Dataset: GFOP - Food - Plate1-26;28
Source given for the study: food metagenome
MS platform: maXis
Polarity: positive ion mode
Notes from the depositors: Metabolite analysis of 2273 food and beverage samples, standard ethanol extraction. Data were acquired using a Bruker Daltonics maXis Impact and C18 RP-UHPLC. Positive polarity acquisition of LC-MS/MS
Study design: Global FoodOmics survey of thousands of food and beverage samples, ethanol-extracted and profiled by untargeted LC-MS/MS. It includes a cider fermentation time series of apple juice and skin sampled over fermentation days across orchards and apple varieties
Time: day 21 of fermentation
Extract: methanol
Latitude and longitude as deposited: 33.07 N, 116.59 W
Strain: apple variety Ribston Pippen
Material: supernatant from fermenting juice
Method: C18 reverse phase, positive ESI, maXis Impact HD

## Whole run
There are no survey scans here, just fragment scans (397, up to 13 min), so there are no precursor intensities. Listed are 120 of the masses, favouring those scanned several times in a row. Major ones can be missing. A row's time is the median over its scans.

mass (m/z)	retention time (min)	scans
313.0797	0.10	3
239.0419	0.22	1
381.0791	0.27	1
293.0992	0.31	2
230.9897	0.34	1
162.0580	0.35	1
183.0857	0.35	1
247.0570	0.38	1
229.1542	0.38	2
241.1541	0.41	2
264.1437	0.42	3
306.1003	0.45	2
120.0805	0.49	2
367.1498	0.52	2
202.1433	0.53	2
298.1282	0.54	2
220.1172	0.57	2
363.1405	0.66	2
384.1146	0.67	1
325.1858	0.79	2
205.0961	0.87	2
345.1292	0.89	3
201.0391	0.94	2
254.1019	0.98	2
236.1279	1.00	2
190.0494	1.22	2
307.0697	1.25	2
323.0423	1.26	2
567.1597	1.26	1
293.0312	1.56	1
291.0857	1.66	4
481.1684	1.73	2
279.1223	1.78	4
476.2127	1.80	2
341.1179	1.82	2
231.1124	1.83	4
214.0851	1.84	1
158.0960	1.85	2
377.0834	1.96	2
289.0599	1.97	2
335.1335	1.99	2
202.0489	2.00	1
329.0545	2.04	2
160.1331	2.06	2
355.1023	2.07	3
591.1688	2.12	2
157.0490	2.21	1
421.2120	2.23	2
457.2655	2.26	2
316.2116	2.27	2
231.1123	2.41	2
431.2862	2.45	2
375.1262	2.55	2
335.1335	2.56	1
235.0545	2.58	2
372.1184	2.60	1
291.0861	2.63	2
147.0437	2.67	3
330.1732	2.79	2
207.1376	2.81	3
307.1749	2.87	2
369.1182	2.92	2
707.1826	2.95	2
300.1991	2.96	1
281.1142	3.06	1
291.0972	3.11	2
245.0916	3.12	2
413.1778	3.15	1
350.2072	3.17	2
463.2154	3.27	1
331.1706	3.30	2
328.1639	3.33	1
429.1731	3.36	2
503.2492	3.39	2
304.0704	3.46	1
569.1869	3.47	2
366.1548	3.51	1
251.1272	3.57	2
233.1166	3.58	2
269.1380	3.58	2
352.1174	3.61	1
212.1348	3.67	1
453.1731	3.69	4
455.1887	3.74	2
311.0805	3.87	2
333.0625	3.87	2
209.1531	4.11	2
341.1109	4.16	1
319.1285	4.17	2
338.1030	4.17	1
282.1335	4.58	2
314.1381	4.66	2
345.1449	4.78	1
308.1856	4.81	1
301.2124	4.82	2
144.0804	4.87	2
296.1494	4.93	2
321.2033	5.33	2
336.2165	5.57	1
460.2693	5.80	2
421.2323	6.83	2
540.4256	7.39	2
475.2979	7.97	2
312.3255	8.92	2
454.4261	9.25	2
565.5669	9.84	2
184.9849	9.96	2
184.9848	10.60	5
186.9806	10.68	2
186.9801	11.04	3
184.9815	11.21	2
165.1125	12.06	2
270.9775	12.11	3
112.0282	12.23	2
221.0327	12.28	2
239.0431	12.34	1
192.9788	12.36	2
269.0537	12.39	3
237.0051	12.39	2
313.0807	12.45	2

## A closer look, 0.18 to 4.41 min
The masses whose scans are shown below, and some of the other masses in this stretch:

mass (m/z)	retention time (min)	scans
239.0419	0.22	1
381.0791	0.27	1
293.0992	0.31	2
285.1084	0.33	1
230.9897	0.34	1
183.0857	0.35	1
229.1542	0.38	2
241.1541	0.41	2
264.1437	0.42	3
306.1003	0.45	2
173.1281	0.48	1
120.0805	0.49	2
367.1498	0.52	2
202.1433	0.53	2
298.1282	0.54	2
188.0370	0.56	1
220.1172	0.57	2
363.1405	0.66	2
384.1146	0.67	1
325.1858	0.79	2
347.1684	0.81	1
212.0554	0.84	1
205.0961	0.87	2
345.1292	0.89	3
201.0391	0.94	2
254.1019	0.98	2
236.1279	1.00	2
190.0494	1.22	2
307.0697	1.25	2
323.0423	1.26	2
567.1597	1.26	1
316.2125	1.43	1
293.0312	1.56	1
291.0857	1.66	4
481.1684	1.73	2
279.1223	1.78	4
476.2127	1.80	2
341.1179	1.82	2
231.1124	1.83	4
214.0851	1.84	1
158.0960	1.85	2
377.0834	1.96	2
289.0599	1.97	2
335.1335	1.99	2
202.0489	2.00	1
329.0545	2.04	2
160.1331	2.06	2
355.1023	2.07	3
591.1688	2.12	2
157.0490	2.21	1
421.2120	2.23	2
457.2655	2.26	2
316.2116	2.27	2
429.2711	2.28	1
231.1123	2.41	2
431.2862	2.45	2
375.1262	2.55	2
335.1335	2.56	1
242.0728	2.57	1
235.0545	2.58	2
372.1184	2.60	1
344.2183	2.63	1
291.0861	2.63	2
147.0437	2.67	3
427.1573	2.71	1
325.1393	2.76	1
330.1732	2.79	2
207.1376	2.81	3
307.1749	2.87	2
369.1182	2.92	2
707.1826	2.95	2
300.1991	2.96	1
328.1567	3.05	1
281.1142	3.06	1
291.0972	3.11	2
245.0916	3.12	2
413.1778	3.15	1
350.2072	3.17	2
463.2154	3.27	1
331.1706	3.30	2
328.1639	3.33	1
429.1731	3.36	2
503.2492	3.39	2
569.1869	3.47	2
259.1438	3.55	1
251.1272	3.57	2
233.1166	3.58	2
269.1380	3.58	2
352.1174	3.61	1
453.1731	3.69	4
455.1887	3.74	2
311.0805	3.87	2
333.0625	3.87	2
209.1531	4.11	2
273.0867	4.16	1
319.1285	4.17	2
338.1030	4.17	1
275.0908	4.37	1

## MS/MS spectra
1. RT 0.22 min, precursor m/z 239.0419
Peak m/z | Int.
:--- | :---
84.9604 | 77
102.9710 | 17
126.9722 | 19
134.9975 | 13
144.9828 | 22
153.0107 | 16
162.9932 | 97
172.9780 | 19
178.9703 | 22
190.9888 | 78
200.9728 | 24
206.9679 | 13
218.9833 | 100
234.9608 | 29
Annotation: Likely inorganic or metal-containing ion.

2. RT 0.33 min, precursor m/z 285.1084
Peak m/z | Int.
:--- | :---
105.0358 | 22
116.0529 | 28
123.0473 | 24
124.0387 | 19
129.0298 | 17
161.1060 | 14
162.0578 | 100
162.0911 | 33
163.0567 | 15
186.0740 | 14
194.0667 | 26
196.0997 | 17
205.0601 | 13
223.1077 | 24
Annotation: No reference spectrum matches. No confident formula.

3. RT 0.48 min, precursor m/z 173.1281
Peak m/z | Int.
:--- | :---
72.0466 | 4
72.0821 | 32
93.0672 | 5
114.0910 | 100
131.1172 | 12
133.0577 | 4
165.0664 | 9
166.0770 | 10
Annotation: Likely N-(4-acetamidobutyl)acetamide, CC(=O)NCCCCNC(C)=O (C8H16N2O2, [M+H]+). Class: Carboxylic acids and derivatives. This scan alone may not settle the call.
Chance of each structure for C8H16N2O2 [M+H]+: N-(4-acetamidobutyl)acetamide, CC(=O)NCCCCNC(C)=O 73%; not listed 27%
Peak assignments: 131.1172 C6H15N2O+ (loss of C2H2O); 114.0910 C6H12NO+ (piece *CCCCNC(C)=O)

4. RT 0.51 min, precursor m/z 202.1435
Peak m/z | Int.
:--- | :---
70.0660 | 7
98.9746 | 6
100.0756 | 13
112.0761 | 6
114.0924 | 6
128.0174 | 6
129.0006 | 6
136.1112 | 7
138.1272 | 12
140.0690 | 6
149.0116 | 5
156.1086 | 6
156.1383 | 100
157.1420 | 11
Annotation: Ion C10H20NO3+, likely [M+H]+ of C10H19NO3; structure open. Class: Carboxylic acids and derivatives. This scan alone may not settle the call.
Chance of each structure for C10H19NO3 [M+H]+: CC(=O)C(C)NC(CC(C)C)C(=O)O (in silico) 7%; CCC(C)C(NC(C)C(C)=O)C(=O)O (in silico) 6%; not listed 87%
Peak assignments: 156.1383 C9H18NO+ (loss of CH2O2); 138.1272 C9H16N+ (loss of CH2O2 + H2O); 136.1112 C9H14N+; 112.0761 C6H10NO+ (loss of C4H10O2); 100.0756 C5H10NO+; 70.0660 C4H8N+

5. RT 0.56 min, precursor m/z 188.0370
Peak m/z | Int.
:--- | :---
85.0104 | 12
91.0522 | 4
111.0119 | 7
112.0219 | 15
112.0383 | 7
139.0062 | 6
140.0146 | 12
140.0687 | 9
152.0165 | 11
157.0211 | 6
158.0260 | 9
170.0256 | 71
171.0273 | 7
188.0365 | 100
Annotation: Best ion formula, uncertain: C7H10NO3S+. The call may need more than this one scan.

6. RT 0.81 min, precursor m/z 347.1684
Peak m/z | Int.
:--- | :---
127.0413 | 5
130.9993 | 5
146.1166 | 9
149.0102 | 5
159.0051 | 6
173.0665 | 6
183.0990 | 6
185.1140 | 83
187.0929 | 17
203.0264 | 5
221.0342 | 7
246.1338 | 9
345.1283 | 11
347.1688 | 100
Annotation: Ion C14H28NaO8+, likely [M+Na]+ of C14H28O8; structure open. This scan alone may not settle the call.
Chance of each structure for C14H28O8 [M+Na]+: CCCCOCCOCCOC1OC(CO)C(O)C(O)C1O 30%; not listed 70%
Peak assignments: 347.1688 C14H28NaO8+ precursor; 187.0929 C7H16NaO4+; 185.1140 C8H18NaO3+; 183.0990 C8H16NaO3+

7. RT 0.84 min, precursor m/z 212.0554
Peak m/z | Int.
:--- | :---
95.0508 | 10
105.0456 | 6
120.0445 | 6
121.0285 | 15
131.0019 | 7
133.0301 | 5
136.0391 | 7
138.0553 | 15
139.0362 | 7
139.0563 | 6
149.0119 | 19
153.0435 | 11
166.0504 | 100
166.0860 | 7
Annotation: Best ion formula, uncertain: C9H10NO5+. The call may need more than this one scan.
Chance of each structure: Betalamic acid, O=CC=C1C=C(C(=O)O)NC(C(=O)O)C1 as [M+H]+ 25%; O=C(O)C(=O)C=CC1=CNC(C(=O)O)C1 as [M+H]+ 14%; 5-(L-alanin-3-yl)-2-hydroxy-cis,cis-muconate 6-semialdehyde, NC(CC(C=O)=CC=C(O)C(=O)O)C(=O)O as [M+H-H2O]+ 4%; not listed 57%
Peak assignments: 166.0504 C8H8NO3+ (loss of CH2O2); 138.0553 C7H8NO2+ (loss of C2H2O3); 136.0391 C7H6NO2+ (loss of C2H4O3); 121.0285 C7H5O2+ (loss of C2H5NO3); 120.0445 C7H6NO+ (loss of C2H4O4)

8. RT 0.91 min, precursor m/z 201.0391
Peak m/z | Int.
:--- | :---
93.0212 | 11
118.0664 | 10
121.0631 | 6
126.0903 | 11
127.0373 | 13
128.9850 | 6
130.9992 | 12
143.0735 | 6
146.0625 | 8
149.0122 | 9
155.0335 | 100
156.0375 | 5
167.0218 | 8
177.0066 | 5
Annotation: Best ion formula, uncertain: C8H9O6+. The call may need more than this one scan.
Peak assignments: 155.0335 C7H7O4+ (loss of CH2O2)

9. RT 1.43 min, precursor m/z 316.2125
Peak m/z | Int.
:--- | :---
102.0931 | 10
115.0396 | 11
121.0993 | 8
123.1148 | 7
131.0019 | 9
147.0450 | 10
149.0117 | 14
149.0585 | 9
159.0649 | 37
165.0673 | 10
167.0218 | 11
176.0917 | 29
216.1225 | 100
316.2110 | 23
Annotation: Best ion formula, uncertain: C16H30NO5+. This scan alone may not settle the call.
Chance of each structure for C16H29NO5 [M+H]+: COC(=O)CCC(=O)OCCN1C(C)(C)CC(O)CC1(C)C 28%; C=C(CC(=O)OC)OOCCN1C(C)(C)CC(O)CC1(C)C 12%; not listed 60%
Peak assignments: 316.2110 C16H30NO5+ precursor; 216.1225 C10H18NO4+; 176.0917 C7H14NO4+; 159.0649 C7H11O4+; 149.0585 C9H9O2+; 115.0396 C5H7O3+

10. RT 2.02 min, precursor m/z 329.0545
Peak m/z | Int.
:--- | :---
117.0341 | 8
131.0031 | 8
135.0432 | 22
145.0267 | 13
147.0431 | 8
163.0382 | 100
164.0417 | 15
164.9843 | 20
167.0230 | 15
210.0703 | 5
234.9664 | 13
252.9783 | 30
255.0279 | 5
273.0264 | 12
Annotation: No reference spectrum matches. Tentative formulas, best first: C11H13N4O6S+, score 0.53. The first would be C11H12N4O6S as [M+H]+. If C11H13N4O6S+: assigned ions: 164.9843 C4H5O5S+, 163.0382 C9H7O3+, 147.0431 C9H7O2+, 135.0432 C8H7O2+, 117.0341 C8H5O+.

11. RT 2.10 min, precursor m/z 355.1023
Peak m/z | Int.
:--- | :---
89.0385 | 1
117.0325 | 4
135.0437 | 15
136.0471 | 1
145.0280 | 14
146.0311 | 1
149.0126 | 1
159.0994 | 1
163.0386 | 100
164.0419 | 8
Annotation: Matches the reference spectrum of Chlorogenic Acid. Formula C16H18O9, ion [M+H]+, structure O=C(C=Cc1ccc(O)c(O)c1)OC1CC(O)(C(=O)O)CC(O)C1O. Ambiguous: Cryptochlorogenic acid (O=C(C=Cc1ccc(O)c(O)c1)OC1C(O)CC(O)(C(=O)O)CC1O) fits too. Compound class: Organooxygen compounds.
Peak assignments: 163.0386 C9H7O3+; 145.0280 C9H5O2+; 135.0437 C8H7O2+; 117.0325 C8H5O+; 89.0385 C7H5+

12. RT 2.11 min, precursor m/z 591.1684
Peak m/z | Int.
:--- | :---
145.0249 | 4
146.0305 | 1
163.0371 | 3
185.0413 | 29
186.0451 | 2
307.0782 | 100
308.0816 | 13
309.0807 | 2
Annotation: Ion formula C26H32NaO14+; adduct and structure open.
Peak assignments: 307.0782 C13H16NaO7+; 185.0413 C6H10NaO5+

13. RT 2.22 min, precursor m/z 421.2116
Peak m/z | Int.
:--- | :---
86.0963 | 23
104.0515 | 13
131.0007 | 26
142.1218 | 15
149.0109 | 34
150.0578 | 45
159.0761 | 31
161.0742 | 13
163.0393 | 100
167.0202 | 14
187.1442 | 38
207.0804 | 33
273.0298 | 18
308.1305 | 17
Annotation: Ion C17H33N4O6S+, likely [M+H]+ of C17H32N4O6S; structure open. Class: Polypeptides.
Chance of each structure for C17H32N4O6S [M+H]+: CSCCC(NC(=O)CNC(=O)C(NC(=O)C(N)CC(C)C)C(C)O)C(=O)O (in silico) 6%; CCC(C)C(N)C(=O)NC(C(=O)NCC(=O)NC(CCSC)C(=O)O)C(C)O (in silico) 4%; not listed 90%
Peak assignments: 308.1305 C16H22NO3S+; 187.1442 C9H19N2O2+; 167.0202 C5H3N4O3+; 163.0393 C9H7O3+; 161.0742 C6H13N2OS+; 159.0761 C6H11N2O3+; 150.0578 C5H12NO2S+; 142.1218 C8H16NO+; 86.0963 C5H12N+

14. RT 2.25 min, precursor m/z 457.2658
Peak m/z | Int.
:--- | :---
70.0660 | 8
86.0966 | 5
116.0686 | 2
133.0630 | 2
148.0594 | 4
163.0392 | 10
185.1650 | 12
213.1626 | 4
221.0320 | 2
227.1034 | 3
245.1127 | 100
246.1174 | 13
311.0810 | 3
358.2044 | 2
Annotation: Ion C21H37N4O7+, likely [M+H]+ of C21H36N4O7; structure open. Class: Polypeptides.
Peak assignments: 245.1127 C10H17N2O5+; 213.1626 C16H21+; 185.1650 C10H21N2O+; 163.0392 C9H7O3+; 148.0594 C5H10NO4+; 86.0966 C5H12N+; 70.0660 C4H8N+

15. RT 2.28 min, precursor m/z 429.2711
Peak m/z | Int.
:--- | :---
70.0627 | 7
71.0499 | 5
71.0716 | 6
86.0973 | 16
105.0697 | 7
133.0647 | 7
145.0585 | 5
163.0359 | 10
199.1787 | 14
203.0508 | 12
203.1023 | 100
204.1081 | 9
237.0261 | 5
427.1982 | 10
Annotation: Ion C20H37N4O6+, likely [M+H]+ of C20H36N4O6; structure open. Class: Polypeptides. This scan alone may not settle the call.
Peak assignments: 203.1023 C8H15N2O4+; 133.0647 C9H9O+; 105.0697 C8H9+; 71.0499 C4H7O+

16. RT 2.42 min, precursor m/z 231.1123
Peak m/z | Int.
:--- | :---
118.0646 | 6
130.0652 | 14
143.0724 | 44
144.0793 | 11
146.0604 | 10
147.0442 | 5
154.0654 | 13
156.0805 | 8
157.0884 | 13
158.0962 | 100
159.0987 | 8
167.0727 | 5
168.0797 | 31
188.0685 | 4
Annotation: C13H14N2O2, seen as [M+H]+. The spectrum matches Tetrahydroharman-3-carboxylic acid, CC1NC(C(=O)O)Cc2c1[nH]c1ccccc21 (MSI level 2). (Harmala alkaloids).
Peak assignments: 168.0797 C12H10N+ (loss of CH5NO2); 158.0962 C11H12N+ (loss of C2H3NO2); 157.0884 C11H11N+•; 156.0805 C11H10N+ (loss of C2H5NO2); 154.0654 C11H8N+ (loss of C2H7NO2); 146.0604 C9H8NO+ (loss of C4H7NO); 143.0724 C10H9N+•; 130.0652 C9H8N+ indolylmethyl (quinolinium); 118.0646 C8H8N+

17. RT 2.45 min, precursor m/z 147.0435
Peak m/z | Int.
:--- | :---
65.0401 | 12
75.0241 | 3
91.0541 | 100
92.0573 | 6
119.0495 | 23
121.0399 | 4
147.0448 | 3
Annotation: Ion formula C9H7O2+; adduct and structure open.
Peak assignments: 147.0448 C9H7O2+ precursor; 119.0495 C8H7O+ (loss of CO); 91.0541 C7H7+ (loss of C2O2)

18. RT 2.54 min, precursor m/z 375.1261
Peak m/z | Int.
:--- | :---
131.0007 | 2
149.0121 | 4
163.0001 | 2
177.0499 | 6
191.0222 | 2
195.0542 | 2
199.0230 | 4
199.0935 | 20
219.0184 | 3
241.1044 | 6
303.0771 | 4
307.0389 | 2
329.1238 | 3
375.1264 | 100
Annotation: Ion C14H24NaO10+, likely [M+Na]+ of C14H24O10; structure open.
Peak assignments: 375.1264 C14H24NaO10+ precursor; 241.1044 C10H18NaO5+; 199.0935 C8H16NaO4+; 199.0230 C8H7O6+

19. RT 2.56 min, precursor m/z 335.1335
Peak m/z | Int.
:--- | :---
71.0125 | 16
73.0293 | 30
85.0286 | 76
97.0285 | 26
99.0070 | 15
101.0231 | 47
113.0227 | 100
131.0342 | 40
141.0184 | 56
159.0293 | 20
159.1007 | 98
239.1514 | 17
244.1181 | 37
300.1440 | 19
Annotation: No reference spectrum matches. No confident formula. Precursor loses C6H8O6 to 159.1007. Low-mass fragments fit 141.0184 C6H5O4+, 113.0227 C5H5O3+, 101.0231 C4H5O3+, 99.0070 C4H3O3+, 97.0285 C5H5O2+, 85.0286 C4H5O2+, 71.0125 C3H3O2+.

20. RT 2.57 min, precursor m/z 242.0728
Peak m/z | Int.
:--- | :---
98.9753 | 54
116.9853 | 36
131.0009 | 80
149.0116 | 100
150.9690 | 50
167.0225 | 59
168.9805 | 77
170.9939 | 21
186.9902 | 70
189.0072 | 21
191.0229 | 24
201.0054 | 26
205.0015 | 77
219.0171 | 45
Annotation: Probably not a sample metabolite as such: calcium adduct ion, CaC6H20NO4S+.

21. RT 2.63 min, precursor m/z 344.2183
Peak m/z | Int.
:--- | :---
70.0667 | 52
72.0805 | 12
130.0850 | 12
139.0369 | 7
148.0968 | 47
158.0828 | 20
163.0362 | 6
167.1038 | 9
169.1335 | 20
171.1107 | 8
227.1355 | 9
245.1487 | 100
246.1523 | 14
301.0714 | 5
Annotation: Ion C16H30N3O5+, likely [M+H]+ of C16H29N3O5; structure open. This scan alone may not settle the call.
Peak assignments: 245.1487 C11H21N2O4+ (loss of C5H9NO); 169.1335 C9H17N2O+; 158.0828 C10H10N2+•; 148.0968 C6H14NO3+; 72.0805 C4H10N+

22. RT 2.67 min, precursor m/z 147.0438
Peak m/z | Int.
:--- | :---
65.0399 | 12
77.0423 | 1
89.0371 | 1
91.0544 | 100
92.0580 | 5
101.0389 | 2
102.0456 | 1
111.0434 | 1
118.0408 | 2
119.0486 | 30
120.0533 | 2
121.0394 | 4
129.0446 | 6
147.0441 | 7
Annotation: Ion formula C9H7O2+; adduct and structure open.
Peak assignments: 147.0441 C9H7O2+ precursor; 119.0486 C8H7O+ (loss of CO); 91.0544 C7H7+ (loss of C2O2)

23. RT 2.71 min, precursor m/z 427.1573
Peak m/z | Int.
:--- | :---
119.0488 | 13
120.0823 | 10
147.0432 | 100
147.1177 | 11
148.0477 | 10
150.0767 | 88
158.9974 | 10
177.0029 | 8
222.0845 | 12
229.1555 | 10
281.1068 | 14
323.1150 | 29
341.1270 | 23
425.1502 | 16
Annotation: Best ion formula, uncertain: C16H23N6O8+.
Chance of each structure for C16H22N6O8 [M+H]+: CC(O)C(NC(=O)N(C)c1ncnc2c1ncn2C1OC(CO)C(O)C1O)C(=O)O 49%; not listed 51%
Peak assignments: 177.0029 C5H5O7+; 147.0432 C9H7O2+; 119.0488 C8H7O+

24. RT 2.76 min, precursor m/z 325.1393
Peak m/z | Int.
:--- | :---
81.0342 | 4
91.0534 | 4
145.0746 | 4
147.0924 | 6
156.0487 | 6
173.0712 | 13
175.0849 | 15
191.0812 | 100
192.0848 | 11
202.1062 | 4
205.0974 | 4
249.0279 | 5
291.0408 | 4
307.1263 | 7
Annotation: Tentatively Quinoxalinedione + 2Methyl +, Cc1cc2[nH]c(=O)c(=O)n(CC(O)C(O)C(O)CO)c2cc1C (C15H20N2O6, [M+H]+). This scan alone may not settle the call.
Chance of each structure for C15H20N2O6 [M+H]+: Quinoxalinedione + 2Methyl +, Cc1cc2[nH]c(=O)c(=O)n(CC(O)C(O)C(O)CO)c2cc1C 68%; Cc1cc2[nH]c(=O)c(=O)[nH]c2c(CC(O)C(O)C(O)CO)c1C 4%; not listed 28%
Peak assignments: 191.0812 C10H11N2O2+; 173.0712 C10H9N2O+; 147.0924 C9H11N2+; 91.0534 C7H7+; 81.0342 C5H5O+

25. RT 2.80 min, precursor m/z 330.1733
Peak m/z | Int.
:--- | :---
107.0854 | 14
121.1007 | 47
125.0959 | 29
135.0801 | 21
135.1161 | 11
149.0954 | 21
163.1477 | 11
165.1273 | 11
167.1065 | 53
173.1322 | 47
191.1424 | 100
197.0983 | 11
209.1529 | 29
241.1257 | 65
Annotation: Ion formula C16H28NO4S+; adduct and structure open.
Peak assignments: 241.1257 C13H21O2S+ (loss of C3H7NO2); 209.1529 C13H21O2+; 197.0983 C11H17OS+; 191.1424 C13H19O+; 173.1322 C13H17+; 167.1065 C10H15O2+; 165.1273 C11H17O+; 163.1477 C12H19+; 149.0954 C10H13O+; 135.1161 C10H15+; 135.0801 C9H11O+; 125.0959 C8H13O+; 121.1007 C9H13+; 107.0854 C8H11+

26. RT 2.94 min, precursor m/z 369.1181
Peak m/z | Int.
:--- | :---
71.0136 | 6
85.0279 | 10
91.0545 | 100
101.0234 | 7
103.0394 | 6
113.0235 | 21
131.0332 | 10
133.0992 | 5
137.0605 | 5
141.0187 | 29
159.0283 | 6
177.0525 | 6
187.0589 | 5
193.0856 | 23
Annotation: Ion formula C17H21O9+; adduct and structure open. Class: Organooxygen compounds.
Peak assignments: 193.0856 C11H13O3+; 187.0589 C8H11O5+; 159.0283 C6H7O5+; 141.0187 C6H5O4+; 131.0332 C5H7O4+; 113.0235 C5H5O3+; 103.0394 C4H7O3+; 101.0234 C4H5O3+; 91.0545 C7H7+; 85.0279 C4H5O2+; 71.0136 C3H3O2+

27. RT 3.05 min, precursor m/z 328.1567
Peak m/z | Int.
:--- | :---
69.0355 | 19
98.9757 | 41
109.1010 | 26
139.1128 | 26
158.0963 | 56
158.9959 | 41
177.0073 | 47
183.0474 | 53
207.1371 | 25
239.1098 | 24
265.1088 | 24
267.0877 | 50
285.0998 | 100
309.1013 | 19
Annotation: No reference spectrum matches. No confident formula. Low-mass fragments fit 158.0963 C11H12N+, 109.1010 C8H13+.

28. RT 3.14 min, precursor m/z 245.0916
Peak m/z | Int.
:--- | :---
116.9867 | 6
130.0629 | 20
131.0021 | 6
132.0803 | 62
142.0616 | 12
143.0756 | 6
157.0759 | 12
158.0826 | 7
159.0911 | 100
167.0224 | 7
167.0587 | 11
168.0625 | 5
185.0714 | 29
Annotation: Ion formula C13H13N2O3+; adduct and structure open. Class: Indoles and derivatives.
Chance of each structure for C13H12N2O3 [M+H]+: O=C(O)CC(=O)NC=Cc1c[nH]c2ccccc12 (in silico) 5%; 4-(1H-indol-3-yl)-2-oxopyrrolidine-3-carboxylic acid, O=C(O)C1C(=O)NCC1c1c[nH]c2ccccc12 5%; not listed 90%
Peak assignments: 185.0714 C11H9N2O+ (loss of C2H4O2); 159.0911 C10H11N2+ (loss of C3H2O3); 157.0759 C10H9N2+ (loss of C3H4O3); 132.0803 C9H10N+

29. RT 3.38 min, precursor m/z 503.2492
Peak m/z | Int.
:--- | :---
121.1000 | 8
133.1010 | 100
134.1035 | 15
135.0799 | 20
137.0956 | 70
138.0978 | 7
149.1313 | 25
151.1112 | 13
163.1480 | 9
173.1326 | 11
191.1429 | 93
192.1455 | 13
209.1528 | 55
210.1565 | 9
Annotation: Ion formula C24H39O11+; adduct and structure open. Class: Fatty Acyls.
Peak assignments: 209.1528 C13H21O2+; 191.1429 C13H19O+; 173.1326 C13H17+; 163.1480 C12H19+; 151.1112 C10H15O+; 149.1313 C11H17+; 137.0956 C9H13O+; 135.0799 C9H11O+; 133.1010 C10H13+; 121.1000 C9H13+

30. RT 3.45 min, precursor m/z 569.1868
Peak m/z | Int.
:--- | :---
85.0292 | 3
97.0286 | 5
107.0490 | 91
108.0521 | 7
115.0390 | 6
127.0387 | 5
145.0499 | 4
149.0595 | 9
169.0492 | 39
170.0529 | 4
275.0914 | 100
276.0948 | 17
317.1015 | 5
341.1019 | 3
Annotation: Ion C26H33O14+, likely [M+H]+ of C26H32O14; structure open. Class: Flavonoids.
Peak assignments: 317.1015 C17H17O6+; 275.0914 C15H15O5+; 169.0492 C8H9O4+; 149.0595 C9H9O2+; 127.0387 C6H7O3+; 115.0390 C5H7O3+; 107.0490 C7H7O+; 97.0286 C5H5O2+

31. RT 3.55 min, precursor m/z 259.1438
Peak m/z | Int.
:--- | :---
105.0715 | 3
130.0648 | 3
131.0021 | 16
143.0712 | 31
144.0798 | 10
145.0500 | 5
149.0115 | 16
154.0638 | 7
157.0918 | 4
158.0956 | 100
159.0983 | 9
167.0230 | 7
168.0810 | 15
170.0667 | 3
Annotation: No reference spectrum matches. No confident formula. Precursor loses C3H9NO2 to 168.0810. Low-mass fragments fit 158.0956 C11H12N+, 144.0798 C10H10N+.

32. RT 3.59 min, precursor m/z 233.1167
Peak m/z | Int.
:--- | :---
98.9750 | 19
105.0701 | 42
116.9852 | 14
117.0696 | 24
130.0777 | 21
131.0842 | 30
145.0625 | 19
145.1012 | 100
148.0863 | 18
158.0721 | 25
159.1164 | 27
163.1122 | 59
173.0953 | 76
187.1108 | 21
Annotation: Ion C14H17O3+, likely [M+H]+ of C14H16O3; structure open.
Peak assignments: 187.1108 C13H15O+ (loss of CH2O2); 173.0953 C12H13O+ (loss of C2H4O2); 163.1122 C11H15O+ (loss of C3H2O2); 159.1164 C12H15+ (loss of C2H2O3); 158.0721 C11H10O+•; 145.1012 C11H13+ (loss of C3H4O3); 130.0777 C10H10+•; 117.0696 C9H9+; 105.0701 C8H9+

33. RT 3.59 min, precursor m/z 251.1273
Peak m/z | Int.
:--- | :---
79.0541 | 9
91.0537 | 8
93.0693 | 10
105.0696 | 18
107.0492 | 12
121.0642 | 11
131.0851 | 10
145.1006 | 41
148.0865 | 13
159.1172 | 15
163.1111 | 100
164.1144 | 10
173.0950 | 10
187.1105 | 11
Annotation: Ion C14H19O4+, likely [M+H]+ of C14H18O4; structure open.
Peak assignments: 187.1105 C13H15O+ (loss of CH2O2 + H2O); 173.0950 C12H13O+ (loss of C2H6O3); 163.1111 C11H15O+ (loss of C3H4O3); 159.1172 C12H15+ (loss of C2H4O4); 145.1006 C11H13+; 131.0851 C10H11+; 121.0642 C8H9O+; 107.0492 C7H7O+; 105.0696 C8H9+; 93.0693 C7H9+; 91.0537 C7H7+; 79.0541 C6H7+

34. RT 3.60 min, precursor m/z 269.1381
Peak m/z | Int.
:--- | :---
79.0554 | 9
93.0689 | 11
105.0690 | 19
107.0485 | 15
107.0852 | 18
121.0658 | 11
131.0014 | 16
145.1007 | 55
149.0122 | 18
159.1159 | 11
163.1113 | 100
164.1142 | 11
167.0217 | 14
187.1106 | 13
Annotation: Ion C14H21O5+, likely [M+H]+ of C14H20O5; structure open.
Peak assignments: 187.1106 C13H15O+; 163.1113 C11H15O+; 159.1159 C12H15+; 145.1007 C11H13+; 107.0852 C8H11+; 107.0485 C7H7O+; 105.0690 C8H9+; 93.0689 C7H9+

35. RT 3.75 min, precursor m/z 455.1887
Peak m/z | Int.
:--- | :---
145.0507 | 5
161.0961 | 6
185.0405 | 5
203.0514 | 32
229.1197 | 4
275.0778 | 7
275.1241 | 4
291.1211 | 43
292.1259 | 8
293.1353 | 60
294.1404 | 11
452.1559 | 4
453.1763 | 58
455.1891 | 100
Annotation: Ion C20H32NaO10+, likely [M+Na]+ of C20H32O10; structure open.
Peak assignments: 455.1891 C20H32NaO10+ precursor; 293.1353 C14H22NaO5+; 291.1211 C14H20NaO5+; 275.1241 C14H20NaO4+; 229.1197 C13H18NaO2+; 203.0514 C6H12NaO6+; 161.0961 C11H13O+

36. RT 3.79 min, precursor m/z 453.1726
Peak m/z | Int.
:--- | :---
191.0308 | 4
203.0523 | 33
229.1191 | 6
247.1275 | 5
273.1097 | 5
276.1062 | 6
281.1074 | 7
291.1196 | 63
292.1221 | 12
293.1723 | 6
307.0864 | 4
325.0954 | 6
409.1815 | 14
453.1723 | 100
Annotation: Ion C20H30NaO10+, likely [M+Na]+ of C20H30O10; structure open.
Peak assignments: 453.1723 C20H30NaO10+ precursor; 409.1815 C19H30NaO8+ (loss of CO2); 293.1723 C15H26NaO4+; 291.1196 C14H20NaO5+; 273.1097 C14H18NaO4+; 229.1191 C13H18NaO2+; 203.0523 C6H12NaO6+; 191.0308 C8H8NaO4+

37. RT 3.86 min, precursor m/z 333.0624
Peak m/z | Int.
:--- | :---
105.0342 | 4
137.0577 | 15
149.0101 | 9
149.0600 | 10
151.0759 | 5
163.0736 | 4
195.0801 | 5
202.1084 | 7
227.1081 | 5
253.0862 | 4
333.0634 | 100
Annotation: Likely Sulfadimethoxine, COc1cc(NS(=O)(=O)c2ccc(N)cc2)nc(OC)n1 (C12H14N4O4S, [M+Na]+). Class: Benzene and substituted derivatives. Another ion of the same compound would help confirm this.
Peak assignments: 333.0634 C12H14N4NaO4S+ precursor; 151.0759 C9H11O2+; 149.0600 C9H9O2+; 137.0577 C6H10NaO2+; 105.0342 C7H5O+

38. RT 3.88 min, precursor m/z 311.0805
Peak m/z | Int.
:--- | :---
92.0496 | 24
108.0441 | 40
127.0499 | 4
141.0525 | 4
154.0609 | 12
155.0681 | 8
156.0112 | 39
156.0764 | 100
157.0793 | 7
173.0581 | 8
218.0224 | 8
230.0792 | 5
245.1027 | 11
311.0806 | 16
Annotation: Appears at about the same time as scan 37, and the two masses fit one molecule, C12H14N4O4S, as [M+Na]+ there and [M+H]+ here. The ion is then C12H15N4O4S+.
Peak assignments: 311.0806 C12H15N4O4S+ precursor; 245.1027 C12H13N4O2+ (loss of H2O2S); 218.0224 C6H8N3O4S+ (loss of C6H7N); 156.0764 C6H10N3O2+; 156.0112 C6H6NO2S+; 154.0609 C6H8N3O2+; 127.0499 C5H7N2O2+; 108.0441 C6H6NO+; 92.0496 C6H6N+

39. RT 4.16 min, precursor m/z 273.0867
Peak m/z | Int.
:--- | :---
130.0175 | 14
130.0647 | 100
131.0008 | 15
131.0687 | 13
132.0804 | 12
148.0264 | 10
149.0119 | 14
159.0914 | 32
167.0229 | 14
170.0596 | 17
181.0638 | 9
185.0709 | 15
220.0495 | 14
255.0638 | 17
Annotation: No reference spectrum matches. Tentative formulas, best first: C14H13N2O4+, score 0.61. The first would be C14H12N2O4 as [M+H]+. If C14H13N2O4+: assigned ions: 185.0709 C11H9N2O+, 181.0638 C13H9O+, 170.0596 C11H8NO+, 159.0914 C10H11N2+, 132.0804 C9H10N+, 130.0647 C9H8N+.

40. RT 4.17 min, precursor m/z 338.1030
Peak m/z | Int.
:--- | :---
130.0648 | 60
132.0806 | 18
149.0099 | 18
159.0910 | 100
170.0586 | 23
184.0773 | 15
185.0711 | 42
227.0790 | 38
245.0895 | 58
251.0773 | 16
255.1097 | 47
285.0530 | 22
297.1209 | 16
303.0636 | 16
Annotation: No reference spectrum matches. No confident formula. Low-mass fragments fit 159.0910 C10H11N2+, 132.0806 C9H10N+, 130.0648 C9H8N+. Often a marker: 159.0910 (tryptophan immonium), 130.0648 (indole methylene); isomers are possible.

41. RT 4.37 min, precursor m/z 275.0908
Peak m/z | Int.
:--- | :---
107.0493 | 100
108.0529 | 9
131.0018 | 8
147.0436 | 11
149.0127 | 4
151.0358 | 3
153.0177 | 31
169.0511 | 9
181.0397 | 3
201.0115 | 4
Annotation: Likely phloretin, O=C(CCc1ccc(O)cc1)c1c(O)cc(O)cc1O or a close isomer (C15H14O5, [M+H]+). Class: Linear 1,3-diarylpropanoids.
Chance of each structure for C15H14O5 [M+H]+: phloretin, O=C(CCc1ccc(O)cc1)c1c(O)cc(O)cc1O 44%; not listed 56%
Peak assignments: 153.0177 C7H5O4+; 147.0436 C9H7O2+; 107.0493 C7H7O+

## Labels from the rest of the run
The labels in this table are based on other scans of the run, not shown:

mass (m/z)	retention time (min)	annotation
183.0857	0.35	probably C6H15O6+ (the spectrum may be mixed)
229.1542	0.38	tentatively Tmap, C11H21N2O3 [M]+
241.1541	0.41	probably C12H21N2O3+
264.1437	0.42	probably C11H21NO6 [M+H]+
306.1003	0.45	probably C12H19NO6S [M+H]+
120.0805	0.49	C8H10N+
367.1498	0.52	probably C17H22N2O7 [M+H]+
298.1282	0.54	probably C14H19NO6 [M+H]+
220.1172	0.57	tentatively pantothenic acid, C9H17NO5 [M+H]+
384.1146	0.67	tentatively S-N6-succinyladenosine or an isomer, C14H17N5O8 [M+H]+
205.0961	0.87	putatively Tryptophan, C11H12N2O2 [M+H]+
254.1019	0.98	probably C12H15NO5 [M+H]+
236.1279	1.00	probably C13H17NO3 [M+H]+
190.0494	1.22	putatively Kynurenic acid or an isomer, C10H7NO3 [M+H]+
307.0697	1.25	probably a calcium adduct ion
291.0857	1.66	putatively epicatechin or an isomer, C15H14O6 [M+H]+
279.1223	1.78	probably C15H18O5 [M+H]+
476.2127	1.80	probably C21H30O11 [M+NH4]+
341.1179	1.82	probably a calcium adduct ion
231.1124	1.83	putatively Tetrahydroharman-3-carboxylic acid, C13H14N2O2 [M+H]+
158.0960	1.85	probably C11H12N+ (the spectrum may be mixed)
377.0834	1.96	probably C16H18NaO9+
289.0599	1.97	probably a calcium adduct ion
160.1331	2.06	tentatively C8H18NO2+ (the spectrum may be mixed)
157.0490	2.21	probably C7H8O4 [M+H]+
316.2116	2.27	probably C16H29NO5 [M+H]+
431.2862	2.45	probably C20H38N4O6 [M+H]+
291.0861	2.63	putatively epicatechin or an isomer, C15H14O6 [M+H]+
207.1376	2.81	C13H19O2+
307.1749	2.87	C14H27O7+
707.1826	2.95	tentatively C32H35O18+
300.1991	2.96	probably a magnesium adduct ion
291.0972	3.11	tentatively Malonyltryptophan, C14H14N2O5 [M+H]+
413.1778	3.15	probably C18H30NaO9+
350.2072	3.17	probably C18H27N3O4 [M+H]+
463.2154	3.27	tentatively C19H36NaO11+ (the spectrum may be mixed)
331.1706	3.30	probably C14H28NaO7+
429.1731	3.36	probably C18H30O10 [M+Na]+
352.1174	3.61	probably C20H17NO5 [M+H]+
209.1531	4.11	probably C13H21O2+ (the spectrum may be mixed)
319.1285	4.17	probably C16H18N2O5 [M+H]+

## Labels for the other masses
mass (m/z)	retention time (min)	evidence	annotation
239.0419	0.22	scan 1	probably an inorganic or metal-containing ion
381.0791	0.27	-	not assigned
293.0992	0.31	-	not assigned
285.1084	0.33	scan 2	not assigned
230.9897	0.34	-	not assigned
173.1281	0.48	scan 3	likely N-(4-acetamidobutyl)acetamide, C8H16N2O2 [M+H]+
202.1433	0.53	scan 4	probably C10H19NO3 [M+H]+
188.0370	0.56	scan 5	tentatively C7H10NO3S+
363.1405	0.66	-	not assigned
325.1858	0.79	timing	probably [M+H]+ of the molecule that gives 347.1684 (C14H28O8)
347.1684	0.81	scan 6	probably C14H28O8 [M+Na]+
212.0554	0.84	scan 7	tentatively C9H10NO5+
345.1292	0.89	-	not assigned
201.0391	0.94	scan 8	tentatively C8H9O6+
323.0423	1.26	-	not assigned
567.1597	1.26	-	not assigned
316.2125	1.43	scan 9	tentatively C16H30NO5+
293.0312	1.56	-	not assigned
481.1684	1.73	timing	probably [M+Na]+ of the molecule that gives 476.2127 (C21H30O11)
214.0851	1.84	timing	probably [M+H-NH3]+ of the molecule that gives 231.1124 (putatively Tetrahydroharman-3-carboxylic acid)
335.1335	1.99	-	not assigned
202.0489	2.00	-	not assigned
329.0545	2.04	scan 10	not assigned
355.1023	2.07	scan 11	putatively Chlorogenic Acid or an isomer, C16H18O9 [M+H]+
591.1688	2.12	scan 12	C26H32NaO14+
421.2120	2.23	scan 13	probably C17H32N4O6S [M+H]+
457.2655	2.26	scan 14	probably C21H36N4O7 [M+H]+
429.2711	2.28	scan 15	probably C20H36N4O6 [M+H]+
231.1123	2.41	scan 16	putatively Tetrahydroharman-3-carboxylic acid, C13H14N2O2 [M+H]+
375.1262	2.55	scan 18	probably C14H24O10 [M+Na]+
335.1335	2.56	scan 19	not assigned
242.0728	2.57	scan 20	probably a calcium adduct ion
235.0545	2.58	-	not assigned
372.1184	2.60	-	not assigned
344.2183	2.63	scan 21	probably C16H29N3O5 [M+H]+
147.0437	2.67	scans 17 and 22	C9H7O2+
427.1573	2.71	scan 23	tentatively C16H23N6O8+
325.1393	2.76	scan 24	tentatively Quinoxalinedione + 2Methyl +, C15H20N2O6 [M+H]+
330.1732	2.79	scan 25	C16H28NO4S+
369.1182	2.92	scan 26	C17H21O9+
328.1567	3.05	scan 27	not assigned
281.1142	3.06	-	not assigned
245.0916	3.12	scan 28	C13H13N2O3+
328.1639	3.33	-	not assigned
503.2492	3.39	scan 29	C24H39O11+
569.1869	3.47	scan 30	probably C26H32O14 [M+H]+
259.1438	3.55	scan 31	not assigned
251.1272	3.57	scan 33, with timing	probably [M+H-H2O]+ of the molecule that gives 269.1380 (C14H20O5)
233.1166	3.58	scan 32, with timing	probably [M+H-2H2O]+ of the molecule that gives 269.1380 (C14H20O5)
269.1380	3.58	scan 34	probably C14H20O5 [M+H]+
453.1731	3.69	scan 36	probably C20H30O10 [M+Na]+
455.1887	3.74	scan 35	probably C20H32O10 [M+Na]+
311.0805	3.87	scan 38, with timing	probably [M+H]+ of the molecule that gives 333.0625 (likely Sulfadimethoxine), often an added standard
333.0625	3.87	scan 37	likely Sulfadimethoxine, C12H14N4O4S [M+Na]+, often an added standard
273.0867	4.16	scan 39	not assigned
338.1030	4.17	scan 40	not assigned
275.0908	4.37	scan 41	likely phloretin or an isomer, C15H14O5 [M+H]+

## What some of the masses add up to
- At 0.81 min, 2 masses probably come from one molecule, C14H28O8: 347.1684 [M+Na]+ and 325.1858 [M+H]+.
- At 1.80 min, 2 masses probably come from one molecule, C21H30O11: 476.2127 [M+NH4]+ and 481.1684 [M+Na]+.
- At 1.83 min, 2 masses probably come from one molecule, putatively Tetrahydroharman-3-carboxylic acid (C13H14N2O2): 231.1124 [M+H]+ and 214.0851 [M+H-NH3]+.
- At 3.58 min, 3 masses probably come from one molecule, C14H20O5: 269.1380 [M+H]+, 251.1272 [M+H-H2O]+ and 233.1166 [M+H-2H2O]+.
- At 3.87 min, 2 masses probably come from one molecule, likely Sulfadimethoxine (C12H14N4O4S), often an added standard: 333.0625 [M+Na]+ and 311.0805 [M+H]+.